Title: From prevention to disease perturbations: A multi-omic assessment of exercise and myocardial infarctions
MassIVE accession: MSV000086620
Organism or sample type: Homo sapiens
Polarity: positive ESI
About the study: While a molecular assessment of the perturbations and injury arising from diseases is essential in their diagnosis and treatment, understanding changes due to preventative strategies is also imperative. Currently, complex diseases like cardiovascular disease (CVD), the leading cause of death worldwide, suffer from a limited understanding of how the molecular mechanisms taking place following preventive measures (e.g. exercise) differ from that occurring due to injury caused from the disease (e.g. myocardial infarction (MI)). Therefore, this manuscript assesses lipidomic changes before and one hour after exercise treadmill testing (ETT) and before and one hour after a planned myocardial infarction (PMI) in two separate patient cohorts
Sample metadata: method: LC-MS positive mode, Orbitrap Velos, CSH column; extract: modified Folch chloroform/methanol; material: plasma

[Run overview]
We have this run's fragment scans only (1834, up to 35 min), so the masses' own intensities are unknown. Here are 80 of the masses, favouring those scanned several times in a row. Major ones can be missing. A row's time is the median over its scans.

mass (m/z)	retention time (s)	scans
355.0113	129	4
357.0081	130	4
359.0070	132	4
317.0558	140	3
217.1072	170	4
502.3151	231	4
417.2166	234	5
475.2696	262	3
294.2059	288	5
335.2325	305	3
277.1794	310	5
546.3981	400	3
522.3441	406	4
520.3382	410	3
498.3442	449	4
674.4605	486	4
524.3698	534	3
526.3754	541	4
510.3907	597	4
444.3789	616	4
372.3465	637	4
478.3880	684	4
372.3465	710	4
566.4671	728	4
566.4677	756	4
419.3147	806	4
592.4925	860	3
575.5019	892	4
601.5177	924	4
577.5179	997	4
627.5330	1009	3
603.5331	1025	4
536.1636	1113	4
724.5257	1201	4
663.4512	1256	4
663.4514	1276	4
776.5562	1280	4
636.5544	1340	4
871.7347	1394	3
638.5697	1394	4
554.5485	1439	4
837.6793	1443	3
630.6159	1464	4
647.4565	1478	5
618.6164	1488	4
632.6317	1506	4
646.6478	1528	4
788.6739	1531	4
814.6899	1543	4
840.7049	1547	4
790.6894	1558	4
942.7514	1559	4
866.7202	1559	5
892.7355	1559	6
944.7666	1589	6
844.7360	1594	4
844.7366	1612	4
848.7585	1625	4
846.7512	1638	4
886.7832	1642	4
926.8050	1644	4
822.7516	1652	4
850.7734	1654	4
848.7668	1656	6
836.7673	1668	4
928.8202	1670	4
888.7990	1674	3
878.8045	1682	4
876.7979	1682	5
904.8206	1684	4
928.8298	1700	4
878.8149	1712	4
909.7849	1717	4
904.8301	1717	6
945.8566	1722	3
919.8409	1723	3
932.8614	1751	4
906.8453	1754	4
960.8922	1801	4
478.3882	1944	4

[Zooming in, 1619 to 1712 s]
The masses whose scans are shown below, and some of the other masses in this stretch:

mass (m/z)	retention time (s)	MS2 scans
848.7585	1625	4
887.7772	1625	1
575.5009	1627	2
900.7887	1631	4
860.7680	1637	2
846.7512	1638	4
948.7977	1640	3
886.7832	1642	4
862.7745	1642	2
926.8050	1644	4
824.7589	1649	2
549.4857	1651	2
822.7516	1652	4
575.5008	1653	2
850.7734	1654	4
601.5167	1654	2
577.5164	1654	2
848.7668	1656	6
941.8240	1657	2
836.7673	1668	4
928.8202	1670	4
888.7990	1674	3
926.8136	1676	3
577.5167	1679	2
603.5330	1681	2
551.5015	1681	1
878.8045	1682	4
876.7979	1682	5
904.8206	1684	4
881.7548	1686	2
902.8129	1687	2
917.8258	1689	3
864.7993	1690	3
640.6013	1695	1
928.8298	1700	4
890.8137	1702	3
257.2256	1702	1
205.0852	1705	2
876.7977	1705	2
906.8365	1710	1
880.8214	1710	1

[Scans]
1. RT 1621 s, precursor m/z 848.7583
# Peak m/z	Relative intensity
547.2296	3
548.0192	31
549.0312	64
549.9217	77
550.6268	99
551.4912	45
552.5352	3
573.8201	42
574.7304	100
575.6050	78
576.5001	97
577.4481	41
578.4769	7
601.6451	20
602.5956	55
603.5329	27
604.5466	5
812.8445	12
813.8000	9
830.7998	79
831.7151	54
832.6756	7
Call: Ion formula C53H100NO6+; adduct and structure open. The selected precursor is its M+2 isotope peak.

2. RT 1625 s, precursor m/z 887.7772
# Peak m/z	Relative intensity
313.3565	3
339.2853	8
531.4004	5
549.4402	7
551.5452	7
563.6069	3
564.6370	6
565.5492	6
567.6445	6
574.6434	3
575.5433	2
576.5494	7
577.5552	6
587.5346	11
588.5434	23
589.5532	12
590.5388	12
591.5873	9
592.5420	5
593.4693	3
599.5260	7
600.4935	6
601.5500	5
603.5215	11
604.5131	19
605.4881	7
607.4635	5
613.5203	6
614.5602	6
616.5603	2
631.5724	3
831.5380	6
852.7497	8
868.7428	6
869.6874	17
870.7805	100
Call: Ion formula probably C55H103N2O6+. This ion alone may not settle the call. Estimated probability 0.54.
Fragment ions: 577.5552 C38H73O3+; 587.5346 C34H71N2O5+; 590.5388 C37H70N2O3+•; 591.5873 C43H75+; 601.5500 C35H73N2O5+; 603.5215 C38H69NO4+•; 605.4881 C36H65N2O5+; 613.5203 C40H69O4+; 870.7805 C55H102N2O5+•

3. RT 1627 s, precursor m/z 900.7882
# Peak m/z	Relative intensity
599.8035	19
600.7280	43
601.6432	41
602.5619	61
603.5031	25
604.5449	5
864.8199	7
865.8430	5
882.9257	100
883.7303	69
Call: Ion formula probably C57H104NO6+. The selected precursor is its M+2 isotope peak.

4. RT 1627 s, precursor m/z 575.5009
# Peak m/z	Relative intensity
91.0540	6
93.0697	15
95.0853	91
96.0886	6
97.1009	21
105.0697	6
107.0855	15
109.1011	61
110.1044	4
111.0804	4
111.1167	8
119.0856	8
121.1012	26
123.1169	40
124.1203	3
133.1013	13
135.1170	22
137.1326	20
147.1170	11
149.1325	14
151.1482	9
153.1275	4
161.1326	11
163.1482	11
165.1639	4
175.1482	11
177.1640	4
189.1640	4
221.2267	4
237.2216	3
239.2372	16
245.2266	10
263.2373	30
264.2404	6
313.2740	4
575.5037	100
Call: Ion formula C37H67O4+; adduct and structure open. Estimated probability 0.99.
Fragment ions: 91.0540 C7H7+; 93.0697 C7H9+; 95.0853 C7H11+; 97.1009 C7H13+; 105.0697 C8H9+; 107.0855 C8H11+; 109.1011 C8H13+; 111.0804 C7H11O+; 111.1167 C8H15+; 119.0856 C9H11+; 121.1012 C9H13+; 123.1169 C9H15+; 133.1013 C10H13+; 135.1170 C10H15+; 137.1326 C10H17+; 147.1170 C11H15+; 149.1325 C11H17+; 151.1482 C11H19+; 153.1275 C10H17O+; 161.1326 C12H17+; 163.1482 C12H19+; 165.1639 C12H21+; 175.1482 C13H19+; 177.1640 C13H21+; 189.1640 C14H21+; 239.2372 C16H31O+; 245.2266 C18H29+; 263.2373 C18H31O+; 575.5037 C37H67O4+ precursor

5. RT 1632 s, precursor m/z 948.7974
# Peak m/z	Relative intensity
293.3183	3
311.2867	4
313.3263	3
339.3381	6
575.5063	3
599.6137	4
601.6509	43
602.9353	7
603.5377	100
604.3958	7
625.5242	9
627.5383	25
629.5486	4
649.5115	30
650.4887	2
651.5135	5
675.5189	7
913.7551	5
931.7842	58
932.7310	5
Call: Ion formula C61H106NO6+; adduct and structure open. Estimated probability 1.00. Likely class: Glycerolipids.
Fragment ions: 603.5377 C42H69NO+•; 627.5383 C44H69NO+•

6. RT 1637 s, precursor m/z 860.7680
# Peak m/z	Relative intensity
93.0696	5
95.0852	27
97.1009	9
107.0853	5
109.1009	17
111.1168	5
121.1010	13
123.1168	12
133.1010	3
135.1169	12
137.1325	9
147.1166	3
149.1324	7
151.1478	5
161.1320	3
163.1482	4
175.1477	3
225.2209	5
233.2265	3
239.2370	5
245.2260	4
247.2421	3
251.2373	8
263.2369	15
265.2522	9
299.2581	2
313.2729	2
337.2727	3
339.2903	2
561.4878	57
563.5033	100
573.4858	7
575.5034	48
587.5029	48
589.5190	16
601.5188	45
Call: triacylglycerol; TG 51:3; C54H98O6; [M+NH4]+.
Fragment ions: 93.0696 C7H9+; 95.0852 C7H11+; 97.1009 C7H13+; 107.0853 C8H11+; 109.1009 C8H13+; 111.1168 C8H15+; 121.1010 C9H13+; 123.1168 C9H15+; 135.1169 C10H15+; 137.1325 C10H17+; 149.1324 C11H17+; 151.1478 C11H19+; 163.1482 C12H19+; 225.2209 C15H29O+; 239.2370 C16H31O+; 245.2260 C18H29+; 251.2373 C17H31O+; 263.2369 C18H31O+; 265.2522 C18H33O+; 561.4878 C36H65O4+; 563.5033 C36H67O4+; 573.4858 C37H65O4+; 575.5034 C37H67O4+; 587.5029 C38H67O4+; 589.5190 C38H69O4+; 601.5188 C39H69O4+

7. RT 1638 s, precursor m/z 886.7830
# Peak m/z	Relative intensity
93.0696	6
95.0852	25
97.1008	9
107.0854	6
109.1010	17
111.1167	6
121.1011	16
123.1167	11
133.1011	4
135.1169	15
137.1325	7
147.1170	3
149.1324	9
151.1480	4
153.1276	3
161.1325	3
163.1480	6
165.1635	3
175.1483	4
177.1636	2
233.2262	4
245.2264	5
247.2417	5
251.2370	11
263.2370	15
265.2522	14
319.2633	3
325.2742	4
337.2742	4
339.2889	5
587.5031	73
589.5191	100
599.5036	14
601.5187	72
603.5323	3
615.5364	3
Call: Level 3: TG 53:4 | C56H100O6 | [M+NH4]+.
Fragment ions: 93.0696 C7H9+; 95.0852 C7H11+; 97.1008 C7H13+; 107.0854 C8H11+; 109.1010 C8H13+; 111.1167 C8H15+; 121.1011 C9H13+; 123.1167 C9H15+; 135.1169 C10H15+; 137.1325 C10H17+; 149.1324 C11H17+; 151.1480 C11H19+; 163.1480 C12H19+; 245.2264 C18H29+; 247.2417 C18H31+; 251.2370 C17H31O+; 263.2370 C18H31O+; 265.2522 C18H33O+; 337.2742 C21H37O3+; 339.2889 C21H39O3+; 587.5031 C38H67O4+; 589.5191 C38H69O4+; 599.5036 C39H67O4+; 601.5187 C39H69O4+

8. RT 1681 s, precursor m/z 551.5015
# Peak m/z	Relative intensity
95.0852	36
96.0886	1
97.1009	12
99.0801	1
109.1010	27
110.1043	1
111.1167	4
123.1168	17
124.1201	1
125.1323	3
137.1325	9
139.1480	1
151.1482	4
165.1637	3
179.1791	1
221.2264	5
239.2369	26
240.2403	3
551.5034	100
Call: Ion formula C35H67O4+; adduct and structure open. Estimated probability 1.00.
Fragment ions: 95.0852 C7H11+; 97.1009 C7H13+; 109.1010 C8H13+; 111.1167 C8H15+; 123.1168 C9H15+; 125.1323 C9H17+; 137.1325 C10H17+; 151.1482 C11H19+; 165.1637 C12H21+; 221.2264 C16H29+; 239.2369 C16H31O+; 551.5034 C35H67O4+ precursor

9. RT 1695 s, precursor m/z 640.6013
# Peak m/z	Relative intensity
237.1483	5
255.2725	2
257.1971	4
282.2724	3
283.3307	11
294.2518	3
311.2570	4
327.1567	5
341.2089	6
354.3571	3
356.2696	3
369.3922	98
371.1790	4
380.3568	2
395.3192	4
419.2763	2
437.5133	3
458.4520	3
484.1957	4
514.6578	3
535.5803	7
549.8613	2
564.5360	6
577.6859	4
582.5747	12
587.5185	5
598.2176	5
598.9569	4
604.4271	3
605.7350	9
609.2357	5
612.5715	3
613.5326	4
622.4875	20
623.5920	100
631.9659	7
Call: Ion formula probably C43H78NO2+. A better scan would help confirm this. Some main peaks are unassigned, so the spectrum may be mixed.

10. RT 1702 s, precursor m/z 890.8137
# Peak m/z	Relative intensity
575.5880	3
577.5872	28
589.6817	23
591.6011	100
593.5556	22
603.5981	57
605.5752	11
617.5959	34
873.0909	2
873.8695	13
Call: Ion formula probably C56H108NO6+.

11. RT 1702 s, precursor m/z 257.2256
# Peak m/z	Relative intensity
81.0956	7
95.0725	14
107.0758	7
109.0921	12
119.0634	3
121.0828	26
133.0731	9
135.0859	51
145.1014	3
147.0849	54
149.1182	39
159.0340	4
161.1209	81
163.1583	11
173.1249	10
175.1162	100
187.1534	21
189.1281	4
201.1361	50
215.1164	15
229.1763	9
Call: Ion formula C19H29+; adduct and structure open. A better scan would help confirm this. Some main peaks are unassigned, so the spectrum may be mixed.

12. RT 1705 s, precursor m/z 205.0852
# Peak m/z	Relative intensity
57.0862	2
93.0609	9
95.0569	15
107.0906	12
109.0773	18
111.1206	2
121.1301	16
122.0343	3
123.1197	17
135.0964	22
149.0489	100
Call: Ion formula C12H13O3+; adduct and structure open. A better scan would help confirm this. Some main peaks are unassigned, so the spectrum may be mixed.

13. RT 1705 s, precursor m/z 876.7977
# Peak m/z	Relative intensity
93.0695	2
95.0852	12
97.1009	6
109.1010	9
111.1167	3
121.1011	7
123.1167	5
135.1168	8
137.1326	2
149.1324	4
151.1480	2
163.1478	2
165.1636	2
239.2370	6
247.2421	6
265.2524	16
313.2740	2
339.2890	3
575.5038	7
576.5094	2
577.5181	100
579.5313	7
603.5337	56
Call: triacylglycerol; TG 52:2; C55H102O6; [M+NH4]+.
Fragment ions: 95.0852 C7H11+; 97.1009 C7H13+; 109.1010 C8H13+; 121.1011 C9H13+; 123.1167 C9H15+; 135.1168 C10H15+; 149.1324 C11H17+; 239.2370 C16H31O+; 247.2421 C18H31+; 265.2524 C18H33O+; 575.5038 C37H67O4+; 577.5181 C37H69O4+; 603.5337 C39H71O4+

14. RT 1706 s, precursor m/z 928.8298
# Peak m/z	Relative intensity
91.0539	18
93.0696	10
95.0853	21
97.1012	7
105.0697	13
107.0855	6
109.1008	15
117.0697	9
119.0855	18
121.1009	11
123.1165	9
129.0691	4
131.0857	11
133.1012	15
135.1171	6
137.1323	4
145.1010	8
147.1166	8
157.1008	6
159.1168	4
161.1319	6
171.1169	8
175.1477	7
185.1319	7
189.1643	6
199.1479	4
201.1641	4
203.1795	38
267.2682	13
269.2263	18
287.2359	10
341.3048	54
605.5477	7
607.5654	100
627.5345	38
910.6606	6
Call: Lipid: TG 56:4 (C59H106O6, [M+NH4]+).
Fragment ions: 91.0539 C7H7+; 93.0696 C7H9+; 95.0853 C7H11+; 97.1012 C7H13+; 105.0697 C8H9+; 107.0855 C8H11+; 109.1008 C8H13+; 117.0697 C9H9+; 119.0855 C9H11+; 121.1009 C9H13+; 123.1165 C9H15+; 131.0857 C10H11+; 133.1012 C10H13+; 135.1171 C10H15+; 137.1323 C10H17+; 145.1010 C11H13+; 147.1166 C11H15+; 157.1008 C12H13+; 161.1319 C12H17+; 171.1169 C13H15+; 175.1477 C13H19+; 185.1319 C14H17+; 189.1643 C14H21+; 199.1479 C15H19+; 203.1795 C15H23+; 267.2682 C18H35O+; 269.2263 C20H29+; 287.2359 C20H31O+; 341.3048 C21H41O3+; 605.5477 C39H73O4+; 607.5654 C39H75O4+; 627.5345 C41H71O4+

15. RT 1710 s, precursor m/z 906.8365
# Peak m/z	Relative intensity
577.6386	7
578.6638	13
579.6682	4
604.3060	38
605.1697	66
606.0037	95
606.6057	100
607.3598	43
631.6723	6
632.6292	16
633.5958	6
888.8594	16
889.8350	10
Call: Ion formula probably C57H110NO6+. The selected precursor is its M+2 isotope peak.

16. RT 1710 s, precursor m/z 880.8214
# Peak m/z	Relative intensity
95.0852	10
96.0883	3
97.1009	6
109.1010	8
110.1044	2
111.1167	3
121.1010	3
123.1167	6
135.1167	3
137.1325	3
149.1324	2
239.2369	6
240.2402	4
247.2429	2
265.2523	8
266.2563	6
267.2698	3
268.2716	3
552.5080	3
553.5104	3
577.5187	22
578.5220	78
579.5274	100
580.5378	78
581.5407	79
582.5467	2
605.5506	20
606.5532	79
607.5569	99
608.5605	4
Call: Ion formula C55H108NO6+; adduct and structure open. The selected precursor is its M+2 isotope peak.

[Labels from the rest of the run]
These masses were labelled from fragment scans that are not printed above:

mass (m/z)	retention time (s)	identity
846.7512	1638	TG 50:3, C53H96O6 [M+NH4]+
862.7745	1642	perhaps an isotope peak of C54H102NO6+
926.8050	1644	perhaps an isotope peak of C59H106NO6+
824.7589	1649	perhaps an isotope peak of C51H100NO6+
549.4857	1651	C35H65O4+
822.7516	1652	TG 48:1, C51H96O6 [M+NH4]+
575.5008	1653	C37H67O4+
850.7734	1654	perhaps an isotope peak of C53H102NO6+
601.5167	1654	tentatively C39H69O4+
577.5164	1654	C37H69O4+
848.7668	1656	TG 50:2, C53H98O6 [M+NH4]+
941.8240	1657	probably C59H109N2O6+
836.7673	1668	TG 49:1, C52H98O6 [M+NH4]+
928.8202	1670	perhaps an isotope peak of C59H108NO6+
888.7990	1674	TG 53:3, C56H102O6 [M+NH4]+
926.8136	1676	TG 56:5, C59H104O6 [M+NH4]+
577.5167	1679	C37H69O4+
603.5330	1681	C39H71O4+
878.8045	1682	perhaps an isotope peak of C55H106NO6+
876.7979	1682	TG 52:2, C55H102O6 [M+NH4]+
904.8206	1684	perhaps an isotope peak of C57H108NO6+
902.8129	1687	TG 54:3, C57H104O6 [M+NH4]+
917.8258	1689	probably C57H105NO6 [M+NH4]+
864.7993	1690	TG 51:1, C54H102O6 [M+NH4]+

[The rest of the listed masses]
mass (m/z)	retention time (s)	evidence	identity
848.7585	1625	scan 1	perhaps an isotope peak of C53H100NO6+
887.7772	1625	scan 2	tentatively C55H103N2O6+
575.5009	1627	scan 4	C37H67O4+
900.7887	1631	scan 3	perhaps an isotope peak of C57H104NO6+
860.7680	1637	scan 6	TG 51:3, C54H98O6 [M+NH4]+
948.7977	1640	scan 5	C61H106NO6+
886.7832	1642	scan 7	TG 53:4, C56H100O6 [M+NH4]+
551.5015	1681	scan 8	C35H67O4+
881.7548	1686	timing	probably [M+Na]+ of the molecule that gives 876.7979 (TG 52:2)
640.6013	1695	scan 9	tentatively C43H78NO2+ (the spectrum may be mixed)
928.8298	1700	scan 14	TG 56:4, C59H106O6 [M+NH4]+
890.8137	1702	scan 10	tentatively C56H108NO6+
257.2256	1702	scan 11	probably C19H29+ (the spectrum may be mixed)
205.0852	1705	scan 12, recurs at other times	probably C12H13O3+ (the spectrum may be mixed) (perhaps background, or a peak's tail)
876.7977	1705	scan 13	TG 52:2, C55H102O6 [M+NH4]+
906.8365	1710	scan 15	perhaps an isotope peak of C57H110NO6+
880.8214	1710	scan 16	perhaps an isotope peak of C55H108NO6+

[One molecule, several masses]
- At 1682 s, 2 masses probably come from one molecule, TG 52:2 (C55H102O6): 876.7979 [M+NH4]+ and 881.7548 [M+Na]+.